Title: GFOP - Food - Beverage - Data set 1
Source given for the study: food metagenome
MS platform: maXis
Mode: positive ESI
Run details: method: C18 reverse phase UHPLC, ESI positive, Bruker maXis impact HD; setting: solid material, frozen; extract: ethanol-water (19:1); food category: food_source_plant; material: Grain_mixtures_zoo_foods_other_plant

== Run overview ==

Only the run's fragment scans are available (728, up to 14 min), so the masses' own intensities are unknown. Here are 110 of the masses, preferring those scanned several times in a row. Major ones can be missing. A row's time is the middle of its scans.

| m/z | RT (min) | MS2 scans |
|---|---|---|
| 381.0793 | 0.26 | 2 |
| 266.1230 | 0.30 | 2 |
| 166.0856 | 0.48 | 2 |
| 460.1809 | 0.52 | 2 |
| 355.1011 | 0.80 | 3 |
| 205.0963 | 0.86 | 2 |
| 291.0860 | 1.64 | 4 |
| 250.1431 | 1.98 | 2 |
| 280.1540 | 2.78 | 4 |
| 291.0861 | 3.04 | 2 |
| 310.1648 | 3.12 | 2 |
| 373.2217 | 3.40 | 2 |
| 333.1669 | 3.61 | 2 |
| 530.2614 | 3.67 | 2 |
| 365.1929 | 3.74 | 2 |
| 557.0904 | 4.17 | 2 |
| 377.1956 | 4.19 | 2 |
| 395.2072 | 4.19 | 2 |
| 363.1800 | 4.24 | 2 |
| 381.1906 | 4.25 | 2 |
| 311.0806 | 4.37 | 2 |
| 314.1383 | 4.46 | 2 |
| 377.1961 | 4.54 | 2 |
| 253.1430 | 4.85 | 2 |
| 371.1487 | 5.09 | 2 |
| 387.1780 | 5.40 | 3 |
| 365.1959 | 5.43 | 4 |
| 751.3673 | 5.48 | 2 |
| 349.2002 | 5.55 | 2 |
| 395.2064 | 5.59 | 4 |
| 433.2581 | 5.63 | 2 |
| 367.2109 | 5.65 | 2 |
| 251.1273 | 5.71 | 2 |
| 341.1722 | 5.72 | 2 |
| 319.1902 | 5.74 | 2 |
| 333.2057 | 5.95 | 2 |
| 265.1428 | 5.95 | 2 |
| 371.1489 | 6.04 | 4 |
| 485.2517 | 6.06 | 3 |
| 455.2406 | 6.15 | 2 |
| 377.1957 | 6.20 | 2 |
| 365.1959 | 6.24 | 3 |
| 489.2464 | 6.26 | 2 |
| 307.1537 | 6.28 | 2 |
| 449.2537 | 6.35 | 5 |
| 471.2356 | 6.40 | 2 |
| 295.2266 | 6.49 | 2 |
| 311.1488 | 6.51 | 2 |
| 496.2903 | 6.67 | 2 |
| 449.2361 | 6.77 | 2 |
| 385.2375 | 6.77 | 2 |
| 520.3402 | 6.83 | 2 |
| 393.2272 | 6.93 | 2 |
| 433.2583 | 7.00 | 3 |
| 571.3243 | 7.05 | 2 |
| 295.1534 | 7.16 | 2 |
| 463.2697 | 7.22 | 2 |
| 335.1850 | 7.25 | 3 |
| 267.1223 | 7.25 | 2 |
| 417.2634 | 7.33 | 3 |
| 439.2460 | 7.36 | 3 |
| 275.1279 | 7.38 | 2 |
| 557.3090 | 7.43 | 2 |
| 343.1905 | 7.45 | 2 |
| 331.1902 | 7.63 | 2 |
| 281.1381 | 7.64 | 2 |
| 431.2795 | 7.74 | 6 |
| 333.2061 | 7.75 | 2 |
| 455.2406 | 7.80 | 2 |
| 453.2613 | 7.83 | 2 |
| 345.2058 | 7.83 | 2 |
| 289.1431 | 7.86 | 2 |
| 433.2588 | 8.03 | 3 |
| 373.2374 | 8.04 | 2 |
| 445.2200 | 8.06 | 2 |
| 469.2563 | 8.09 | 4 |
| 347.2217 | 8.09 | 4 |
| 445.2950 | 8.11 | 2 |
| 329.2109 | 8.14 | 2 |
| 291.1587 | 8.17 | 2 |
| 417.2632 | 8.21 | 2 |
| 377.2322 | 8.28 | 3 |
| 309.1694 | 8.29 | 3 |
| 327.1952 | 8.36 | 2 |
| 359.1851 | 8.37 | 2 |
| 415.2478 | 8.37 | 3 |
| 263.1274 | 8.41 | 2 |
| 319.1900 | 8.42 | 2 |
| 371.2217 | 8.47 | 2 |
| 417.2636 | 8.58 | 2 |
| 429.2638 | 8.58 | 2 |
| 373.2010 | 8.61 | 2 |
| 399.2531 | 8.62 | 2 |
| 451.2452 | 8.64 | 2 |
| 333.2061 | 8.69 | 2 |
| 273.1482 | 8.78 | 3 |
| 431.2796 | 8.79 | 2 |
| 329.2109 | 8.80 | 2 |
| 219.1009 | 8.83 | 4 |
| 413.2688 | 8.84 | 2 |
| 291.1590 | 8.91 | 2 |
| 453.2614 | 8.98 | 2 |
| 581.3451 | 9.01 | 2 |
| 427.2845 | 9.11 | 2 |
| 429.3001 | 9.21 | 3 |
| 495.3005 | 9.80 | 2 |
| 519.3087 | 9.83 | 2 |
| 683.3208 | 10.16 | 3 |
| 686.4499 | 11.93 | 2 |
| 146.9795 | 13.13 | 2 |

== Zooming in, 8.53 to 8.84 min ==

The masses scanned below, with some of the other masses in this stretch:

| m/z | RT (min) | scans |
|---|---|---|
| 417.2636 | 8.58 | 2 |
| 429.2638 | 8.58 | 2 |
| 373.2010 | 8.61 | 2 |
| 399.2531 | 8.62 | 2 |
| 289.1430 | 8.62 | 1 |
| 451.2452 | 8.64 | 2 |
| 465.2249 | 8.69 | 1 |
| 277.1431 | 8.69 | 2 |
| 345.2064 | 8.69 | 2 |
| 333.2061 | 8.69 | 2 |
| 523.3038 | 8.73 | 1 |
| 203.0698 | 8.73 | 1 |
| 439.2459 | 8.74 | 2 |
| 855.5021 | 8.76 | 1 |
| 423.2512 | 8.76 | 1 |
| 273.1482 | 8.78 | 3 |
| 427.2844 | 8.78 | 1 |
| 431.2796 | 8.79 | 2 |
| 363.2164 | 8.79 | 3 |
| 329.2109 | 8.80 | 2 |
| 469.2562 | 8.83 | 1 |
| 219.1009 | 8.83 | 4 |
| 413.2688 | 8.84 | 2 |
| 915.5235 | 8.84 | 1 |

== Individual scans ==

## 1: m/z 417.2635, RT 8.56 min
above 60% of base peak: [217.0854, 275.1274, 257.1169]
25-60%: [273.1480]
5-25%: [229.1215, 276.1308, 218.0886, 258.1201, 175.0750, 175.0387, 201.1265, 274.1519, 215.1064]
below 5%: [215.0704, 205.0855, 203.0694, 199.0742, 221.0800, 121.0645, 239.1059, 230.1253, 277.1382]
Ion C25H37O5+, likely [M+H]+ of C25H36O5; structure open.
Peak assignments:
m/z 175.0387 C10H7O3+
m/z 175.0750 C11H11O2+
m/z 199.0742 C13H11O2+
m/z 201.1265 C14H17O+
m/z 203.0694 C12H11O3+
m/z 205.0855 C12H13O3+
m/z 215.0704 C13H11O3+
m/z 215.1064 C14H15O2+
m/z 217.0854 C13H13O3+
m/z 229.1215 C15H17O2+
m/z 257.1169 C16H17O3+
m/z 273.1480 C17H21O3+
m/z 275.1274 C16H19O4+
Chance of each structure for C25H36O5 [M+H]+:
Colupox a, CC(C)=CCC1(CC=C(C)C)C(=O)C(C(=O)C(C)C)=C2OC(C(C)(C)O)CC2=C1O: 0.29
other: 0.71

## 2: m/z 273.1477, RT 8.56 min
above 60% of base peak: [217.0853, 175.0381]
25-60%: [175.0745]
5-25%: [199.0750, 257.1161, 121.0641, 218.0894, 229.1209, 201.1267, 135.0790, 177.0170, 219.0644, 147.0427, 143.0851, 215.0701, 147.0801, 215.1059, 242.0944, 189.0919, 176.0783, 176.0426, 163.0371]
Ion formula C17H21O3+; adduct and structure open.
Peak assignments:
m/z 121.0641 C8H9O+
m/z 135.0790 C9H11O+
m/z 143.0851 C11H11+
m/z 147.0427 C9H7O2+
m/z 147.0801 C10H11O+
m/z 163.0371 C9H7O3+
m/z 175.0381 C10H7O3+ (C7H14 lost)
m/z 175.0745 C11H11O2+ (C6H10O lost)
m/z 199.0750 C13H11O2+ (C4H10O lost)
m/z 201.1267 C14H17O+ (C3H4O2 lost)
m/z 215.0701 C13H11O3+ (C4H10 lost)
m/z 215.1059 C14H15O2+ (C3H6O lost)
m/z 217.0853 C13H13O3+ (C4H8 lost)
m/z 229.1209 C15H17O2+ (C2H4O lost)
m/z 257.1161 C16H17O3+ (CH4 lost)

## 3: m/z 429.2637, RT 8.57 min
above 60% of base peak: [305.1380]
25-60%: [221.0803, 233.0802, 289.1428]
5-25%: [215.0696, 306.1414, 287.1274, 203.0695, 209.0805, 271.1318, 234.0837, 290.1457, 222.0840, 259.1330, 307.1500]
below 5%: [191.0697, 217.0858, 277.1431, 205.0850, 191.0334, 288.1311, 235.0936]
Ion C26H37O5+, likely [M+H]+ of C26H36O5; structure open.
Peak assignments:
m/z 191.0697 C11H11O3+
m/z 203.0695 C12H11O3+
m/z 209.0805 C11H13O4+
m/z 215.0696 C13H11O3+
m/z 217.0858 C13H13O3+
m/z 221.0803 C12H13O4+
m/z 233.0802 C13H13O4+
m/z 259.1330 C16H19O3+
m/z 271.1318 C17H19O3+
m/z 287.1274 C17H19O4+
m/z 289.1428 C17H21O4+
m/z 305.1380 C17H21O5+
m/z 307.1500 C17H23O5+

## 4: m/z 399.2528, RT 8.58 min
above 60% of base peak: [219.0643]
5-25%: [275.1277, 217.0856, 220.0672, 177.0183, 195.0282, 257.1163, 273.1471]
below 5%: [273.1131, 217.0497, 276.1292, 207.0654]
Tentative composition C25H35O4+.
Peak assignments:
m/z 177.0183 C9H5O4+
m/z 217.0856 C13H13O3+
m/z 219.0643 C12H11O4+
m/z 257.1163 C16H17O3+
m/z 273.1471 C17H21O3+
m/z 275.1277 C16H19O4+

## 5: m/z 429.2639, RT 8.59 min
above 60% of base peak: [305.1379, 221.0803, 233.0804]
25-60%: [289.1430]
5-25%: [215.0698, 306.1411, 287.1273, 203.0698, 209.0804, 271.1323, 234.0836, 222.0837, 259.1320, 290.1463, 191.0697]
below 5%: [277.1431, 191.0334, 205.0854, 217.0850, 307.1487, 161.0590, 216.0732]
Ion C26H37O5+, likely [M+H]+ of C26H36O5; structure open.
Peak assignments:
m/z 191.0334 C10H7O4+
m/z 191.0697 C11H11O3+
m/z 203.0698 C12H11O3+
m/z 205.0854 C12H13O3+
m/z 209.0804 C11H13O4+
m/z 215.0698 C13H11O3+
m/z 221.0803 C12H13O4+
m/z 233.0804 C13H13O4+
m/z 259.1320 C16H19O3+
m/z 271.1323 C17H19O3+
m/z 277.1431 C16H21O4+
m/z 287.1273 C17H19O4+
m/z 289.1430 C17H21O4+
m/z 305.1379 C17H21O5+

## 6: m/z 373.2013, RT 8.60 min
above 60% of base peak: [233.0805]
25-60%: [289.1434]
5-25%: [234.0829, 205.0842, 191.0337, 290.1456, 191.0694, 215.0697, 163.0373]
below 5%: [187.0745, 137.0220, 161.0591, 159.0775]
Ion C22H29O5+, likely [M+H]+ of C22H28O5; structure open.
Peak assignments:
m/z 163.0373 C9H7O3+
m/z 187.0745 C12H11O2+
m/z 191.0337 C10H7O4+
m/z 191.0694 C11H11O3+
m/z 205.0842 C12H13O3+
m/z 215.0697 C13H11O3+
m/z 233.0805 C13H13O4+
m/z 289.1434 C17H21O4+ (C5H8O lost)

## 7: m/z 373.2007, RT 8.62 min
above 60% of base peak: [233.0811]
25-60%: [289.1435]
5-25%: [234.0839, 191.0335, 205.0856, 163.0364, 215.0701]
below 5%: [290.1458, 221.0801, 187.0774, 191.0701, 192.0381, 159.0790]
Ion C22H29O5+, likely [M+H]+ of C22H28O5; structure open.
Peak assignments:
m/z 191.0335 C10H7O4+
m/z 205.0856 C12H13O3+
m/z 215.0701 C13H11O3+
m/z 221.0801 C12H13O4+
m/z 233.0811 C13H13O4+
m/z 289.1435 C17H21O4+ (C5H8O lost)

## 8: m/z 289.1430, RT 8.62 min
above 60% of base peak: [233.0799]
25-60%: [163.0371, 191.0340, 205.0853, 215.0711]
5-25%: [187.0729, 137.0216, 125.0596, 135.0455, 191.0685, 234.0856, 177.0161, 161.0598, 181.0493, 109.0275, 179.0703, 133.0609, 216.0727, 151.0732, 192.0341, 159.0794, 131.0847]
Ion C17H21O4+, likely [M+H]+ of C17H20O4; structure open.
Peak assignments:
m/z 109.0275 C6H5O2+
m/z 125.0596 C7H9O2+
m/z 131.0847 C10H11+
m/z 137.0216 C7H5O3+
m/z 159.0794 C11H11O+
m/z 161.0598 C10H9O2+
m/z 163.0371 C9H7O3+
m/z 177.0161 C9H5O4+
m/z 179.0703 C10H11O3+
m/z 181.0493 C9H9O4+
m/z 187.0729 C12H11O2+
m/z 191.0340 C10H7O4+ (C7H14 lost)
m/z 191.0685 C11H11O3+ (C6H10O lost)
m/z 205.0853 C12H13O3+ (C5H8O lost)
m/z 215.0711 C13H11O3+ (C4H10O lost)
m/z 233.0799 C13H13O4+ (C4H8 lost)

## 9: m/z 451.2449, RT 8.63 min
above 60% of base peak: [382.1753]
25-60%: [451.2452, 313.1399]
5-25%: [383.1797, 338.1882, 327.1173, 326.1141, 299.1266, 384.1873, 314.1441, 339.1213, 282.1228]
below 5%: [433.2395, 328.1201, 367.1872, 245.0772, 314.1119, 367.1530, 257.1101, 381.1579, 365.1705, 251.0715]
Elutes with scan 3, and the two masses fit one molecule, C26H36O5, as [M+H]+ there and [M+Na]+ here. That would make the ion C26H36NaO5+.
Peak assignments:
m/z 299.1266 C18H19O4+
m/z 327.1173 C17H20NaO5+
m/z 339.1213 C18H20NaO5+
m/z 451.2452 C26H36NaO5+ precursor

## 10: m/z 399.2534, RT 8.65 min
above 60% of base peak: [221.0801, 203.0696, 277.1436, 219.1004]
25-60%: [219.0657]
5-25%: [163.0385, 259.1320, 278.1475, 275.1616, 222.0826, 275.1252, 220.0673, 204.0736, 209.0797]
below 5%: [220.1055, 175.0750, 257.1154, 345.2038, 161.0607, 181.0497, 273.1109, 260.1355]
Tentative composition C25H35O4+.
Peak assignments:
m/z 163.0385 C9H7O3+
m/z 203.0696 C12H11O3+
m/z 209.0797 C11H13O4+
m/z 219.0657 C12H11O4+
m/z 219.1004 C13H15O3+
m/z 221.0801 C12H13O4+
m/z 259.1320 C16H19O3+
m/z 275.1252 C16H19O4+
m/z 275.1616 C17H23O3+
m/z 277.1436 C16H21O4+

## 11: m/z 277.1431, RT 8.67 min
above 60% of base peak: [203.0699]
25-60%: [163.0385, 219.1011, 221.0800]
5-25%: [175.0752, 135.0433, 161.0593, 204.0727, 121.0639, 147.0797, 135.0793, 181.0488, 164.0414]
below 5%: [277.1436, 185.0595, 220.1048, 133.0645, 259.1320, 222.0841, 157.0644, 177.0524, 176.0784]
Ion formula C16H21O4+; adduct and structure open.
Peak assignments:
m/z 121.0639 C8H9O+
m/z 135.0433 C8H7O2+
m/z 135.0793 C9H11O+
m/z 147.0797 C10H11O+
m/z 161.0593 C10H9O2+
m/z 163.0385 C9H7O3+
m/z 175.0752 C11H11O2+
m/z 181.0488 C9H9O4+ (C7H12 lost)
m/z 203.0699 C12H11O3+ (C4H10O lost)
m/z 219.1011 C13H15O3+ (C3H6O lost)
m/z 221.0800 C12H13O4+ (C4H8 lost)
m/z 277.1436 C16H21O4+ precursor

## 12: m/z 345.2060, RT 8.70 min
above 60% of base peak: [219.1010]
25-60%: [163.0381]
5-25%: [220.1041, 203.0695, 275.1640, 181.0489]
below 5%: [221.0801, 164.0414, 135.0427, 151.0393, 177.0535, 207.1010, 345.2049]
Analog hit: Cannabigerolic acid | CCCCCc1cc(O)c(CC=C(C)CCC=C(C)C)c(O)c1C(=O)O | [M+H-H2O]+ | delta +1.9793 | +O -CH2. That gives C21H29O4+. The link is tentative.
Peak assignments:
m/z 135.0427 C8H7O2+
m/z 151.0393 C8H7O3+
m/z 163.0381 C9H7O3+
m/z 177.0535 C10H9O3+
m/z 219.1010 C13H15O3+
m/z 221.0801 C12H13O4+
m/z 345.2049 C21H29O4+ precursor

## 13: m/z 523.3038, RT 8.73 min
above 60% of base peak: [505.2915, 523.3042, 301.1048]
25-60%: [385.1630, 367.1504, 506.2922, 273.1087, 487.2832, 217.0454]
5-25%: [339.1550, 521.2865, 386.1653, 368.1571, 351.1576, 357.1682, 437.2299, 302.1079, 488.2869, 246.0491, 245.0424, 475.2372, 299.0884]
Ion C30H44NaO6+, likely [M+Na]+ of C30H44O6; structure open.
Peak assignments:
m/z 217.0454 C10H10NaO4+
m/z 351.1576 C20H24NaO4+
m/z 367.1504 C20H24NaO5+
m/z 505.2915 C30H42NaO5+ (H2O lost)
m/z 523.3042 C30H44NaO6+ precursor

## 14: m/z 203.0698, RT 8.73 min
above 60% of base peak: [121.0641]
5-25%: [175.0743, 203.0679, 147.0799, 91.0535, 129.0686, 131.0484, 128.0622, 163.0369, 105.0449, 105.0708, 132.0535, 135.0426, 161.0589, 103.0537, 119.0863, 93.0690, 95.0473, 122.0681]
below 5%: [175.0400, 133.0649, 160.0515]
Ion formula C12H11O3+; adduct and structure open.
Peak assignments:
m/z 91.0535 C7H7+
m/z 95.0473 C6H7O+
m/z 103.0537 C8H7+
m/z 119.0863 C9H11+ (C3O3 lost)
m/z 121.0641 C8H9O+ (C4H2O2 lost)
m/z 129.0686 C10H9+ (C2H2O3 lost)
m/z 131.0484 C9H7O+ (C3H4O2 lost)
m/z 133.0649 C9H9O+ (C3H2O2 lost)
m/z 135.0426 C8H7O2+ (C4H4O lost)
m/z 147.0799 C10H11O+ (C2O2 lost)
m/z 161.0589 C10H9O2+ (C2H2O lost)
m/z 163.0369 C9H7O3+ (C3H4 lost)
m/z 175.0743 C11H11O2+ (CO lost)
m/z 203.0679 C12H11O3+ precursor

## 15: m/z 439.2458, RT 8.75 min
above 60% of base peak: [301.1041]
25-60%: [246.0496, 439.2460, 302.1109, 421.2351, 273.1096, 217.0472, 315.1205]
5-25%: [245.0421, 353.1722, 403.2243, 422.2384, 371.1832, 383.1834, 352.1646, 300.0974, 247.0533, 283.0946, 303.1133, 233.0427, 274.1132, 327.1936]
Ion C25H36NaO5+, likely [M+Na]+ of C25H36O5; structure open.
Peak assignments:
m/z 283.0946 C15H16NaO4+
m/z 383.1834 C21H28NaO5+ (C4H8 lost)
m/z 421.2351 C25H34NaO4+ (H2O lost)
m/z 439.2460 C25H36NaO5+ precursor
Chance of each structure for C25H36O5 [M+Na]+:
CC(C)=CCC1(O)C(=O)C(CC=C(C)C)(CC=C(C)C)C(=O)C(C(=O)C(C)C)=C1O: 0.12
Colupox a, CC(C)=CCC1(CC=C(C)C)C(=O)C(C(=O)C(C)C)=C2OC(C(C)(C)O)CC2=C1O: 0.08
other: 0.80

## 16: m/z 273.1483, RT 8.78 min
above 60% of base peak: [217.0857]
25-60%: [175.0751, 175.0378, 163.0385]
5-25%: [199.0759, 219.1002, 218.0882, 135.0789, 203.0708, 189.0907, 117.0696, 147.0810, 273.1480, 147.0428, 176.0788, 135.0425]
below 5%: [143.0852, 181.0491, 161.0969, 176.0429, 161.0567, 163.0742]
Ion formula C17H21O3+; adduct and structure open.
Peak assignments:
m/z 117.0696 C9H9+
m/z 135.0425 C8H7O2+
m/z 135.0789 C9H11O+
m/z 143.0852 C11H11+
m/z 147.0428 C9H7O2+
m/z 147.0810 C10H11O+
m/z 163.0385 C9H7O3+
m/z 175.0378 C10H7O3+ (C7H14 lost)
m/z 175.0751 C11H11O2+ (C6H10O lost)
m/z 189.0907 C12H13O2+ (C5H8O lost)
m/z 199.0759 C13H11O2+ (C4H10O lost)
m/z 203.0708 C12H11O3+ (C5H10 lost)
m/z 217.0857 C13H13O3+ (C4H8 lost)
m/z 219.1002 C13H15O3+ (C4H6 lost)
m/z 273.1480 C17H21O3+ precursor

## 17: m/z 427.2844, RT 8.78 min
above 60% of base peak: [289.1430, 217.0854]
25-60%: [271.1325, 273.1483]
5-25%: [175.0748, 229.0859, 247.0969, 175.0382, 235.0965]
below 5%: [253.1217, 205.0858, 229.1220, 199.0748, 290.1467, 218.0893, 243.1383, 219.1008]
Tentative composition C27H39O4+. This scan alone may not settle the call.
Peak assignments:
m/z 175.0382 C10H7O3+
m/z 175.0748 C11H11O2+
m/z 205.0858 C12H13O3+
m/z 217.0854 C13H13O3+
m/z 229.0859 C14H13O3+
m/z 235.0965 C13H15O4+
m/z 247.0969 C14H15O4+
m/z 253.1217 C17H17O2+
m/z 271.1325 C17H19O3+
m/z 273.1483 C17H21O3+
m/z 289.1430 C17H21O4+

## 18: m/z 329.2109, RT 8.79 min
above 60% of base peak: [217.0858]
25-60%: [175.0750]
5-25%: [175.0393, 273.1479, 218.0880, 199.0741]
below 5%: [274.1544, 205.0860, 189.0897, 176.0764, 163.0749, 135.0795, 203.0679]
Ion C21H29O3+, likely [M+H]+ of C21H28O3; structure open.
Peak assignments:
m/z 175.0393 C10H7O3+
m/z 175.0750 C11H11O2+
m/z 199.0741 C13H11O2+
m/z 217.0858 C13H13O3+
m/z 273.1479 C17H21O3+ (C4H8 lost)

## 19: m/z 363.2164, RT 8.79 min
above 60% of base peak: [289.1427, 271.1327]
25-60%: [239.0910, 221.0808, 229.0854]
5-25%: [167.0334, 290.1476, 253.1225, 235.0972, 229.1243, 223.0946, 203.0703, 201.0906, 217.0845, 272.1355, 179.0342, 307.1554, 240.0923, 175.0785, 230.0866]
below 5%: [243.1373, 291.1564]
Ion C21H31O5+, likely [M+H]+ of C21H30O5; structure open.
Peak assignments:
m/z 167.0334 C8H7O4+
m/z 179.0342 C9H7O4+
m/z 201.0906 C13H13O2+
m/z 203.0703 C12H11O3+
m/z 217.0845 C13H13O3+
m/z 221.0808 C12H13O4+
m/z 223.0946 C12H15O4+
m/z 235.0972 C13H15O4+
m/z 239.0910 C12H15O5+
m/z 243.1373 C16H19O2+
m/z 289.1427 C17H21O4+ (C4H10O lost)
m/z 291.1564 C17H23O4+ (C4H8O lost)

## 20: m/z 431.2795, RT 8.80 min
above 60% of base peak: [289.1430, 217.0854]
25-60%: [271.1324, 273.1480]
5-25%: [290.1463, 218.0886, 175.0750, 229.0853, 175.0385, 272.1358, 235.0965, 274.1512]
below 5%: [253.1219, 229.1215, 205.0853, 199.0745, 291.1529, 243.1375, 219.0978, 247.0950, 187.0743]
Ion C26H39O5+, likely [M+H]+ of C26H38O5; structure open.
Peak assignments:
m/z 175.0385 C10H7O3+
m/z 175.0750 C11H11O2+
m/z 205.0853 C12H13O3+
m/z 217.0854 C13H13O3+
m/z 229.0853 C14H13O3+
m/z 229.1215 C15H17O2+
m/z 235.0965 C13H15O4+
m/z 271.1324 C17H19O3+
m/z 273.1480 C17H21O3+
m/z 289.1430 C17H21O4+

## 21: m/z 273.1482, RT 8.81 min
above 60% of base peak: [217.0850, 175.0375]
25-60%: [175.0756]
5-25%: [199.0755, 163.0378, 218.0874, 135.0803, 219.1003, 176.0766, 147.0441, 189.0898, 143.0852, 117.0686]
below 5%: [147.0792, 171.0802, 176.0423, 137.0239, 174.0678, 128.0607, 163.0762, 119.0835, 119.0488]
Ion formula C17H21O3+; adduct and structure open.
Peak assignments:
m/z 117.0686 C9H9+
m/z 119.0488 C8H7O+
m/z 135.0803 C9H11O+
m/z 137.0239 C7H5O3+
m/z 143.0852 C11H11+
m/z 147.0441 C9H7O2+
m/z 147.0792 C10H11O+
m/z 163.0378 C9H7O3+
m/z 171.0802 C12H11O+
m/z 175.0375 C10H7O3+ (C7H14 lost)
m/z 175.0756 C11H11O2+ (C6H10O lost)
m/z 189.0898 C12H13O2+ (C5H8O lost)
m/z 199.0755 C13H11O2+ (C4H10O lost)
m/z 217.0850 C13H13O3+ (C4H8 lost)
m/z 219.1003 C13H15O3+ (C4H6 lost)

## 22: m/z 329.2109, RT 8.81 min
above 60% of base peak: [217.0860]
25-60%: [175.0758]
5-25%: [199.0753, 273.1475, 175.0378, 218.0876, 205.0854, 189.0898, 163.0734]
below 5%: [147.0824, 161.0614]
Ion C21H29O3+, likely [M+H]+ of C21H28O3; structure open.
Peak assignments:
m/z 163.0734 C10H11O2+
m/z 175.0378 C10H7O3+
m/z 175.0758 C11H11O2+
m/z 189.0898 C12H13O2+
m/z 199.0753 C13H11O2+
m/z 205.0854 C12H13O3+
m/z 217.0860 C13H13O3+
m/z 273.1475 C17H21O3+ (C4H8 lost)

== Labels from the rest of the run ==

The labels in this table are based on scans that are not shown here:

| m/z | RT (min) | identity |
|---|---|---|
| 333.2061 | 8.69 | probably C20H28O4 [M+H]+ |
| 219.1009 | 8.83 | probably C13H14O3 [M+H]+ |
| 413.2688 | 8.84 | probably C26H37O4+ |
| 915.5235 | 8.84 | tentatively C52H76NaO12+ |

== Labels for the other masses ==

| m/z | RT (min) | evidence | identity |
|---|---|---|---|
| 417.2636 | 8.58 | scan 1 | probably C25H36O5 [M+H]+ |
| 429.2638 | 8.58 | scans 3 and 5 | probably C26H36O5 [M+H]+ |
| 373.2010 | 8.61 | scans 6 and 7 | probably C22H28O5 [M+H]+ |
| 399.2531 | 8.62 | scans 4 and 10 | tentatively C25H35O4+ |
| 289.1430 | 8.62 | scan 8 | probably C17H20O4 [M+H]+ |
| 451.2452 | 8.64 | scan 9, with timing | probably [M+Na]+ of the molecule that gives 429.2638 (C26H36O5) |
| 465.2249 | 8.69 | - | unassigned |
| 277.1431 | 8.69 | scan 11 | C16H21O4+ |
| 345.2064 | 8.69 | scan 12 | C21H29O4+ |
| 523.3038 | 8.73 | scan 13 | probably C30H44O6 [M+Na]+ |
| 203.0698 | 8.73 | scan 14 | C12H11O3+ |
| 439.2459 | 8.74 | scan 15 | probably C25H36O5 [M+Na]+ |
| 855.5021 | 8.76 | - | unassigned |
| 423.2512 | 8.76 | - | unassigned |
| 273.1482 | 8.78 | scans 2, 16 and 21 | C17H21O3+ |
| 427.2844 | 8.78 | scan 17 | tentatively C27H39O4+ |
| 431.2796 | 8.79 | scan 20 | probably C26H38O5 [M+H]+ |
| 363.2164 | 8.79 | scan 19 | probably C21H30O5 [M+H]+ |
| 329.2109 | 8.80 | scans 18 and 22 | probably C21H28O3 [M+H]+ |
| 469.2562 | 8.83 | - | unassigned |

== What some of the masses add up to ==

- At 8.58 min, 2 masses probably come from one molecule, C26H36O5: 429.2638 [M+H]+ and 451.2452 [M+Na]+.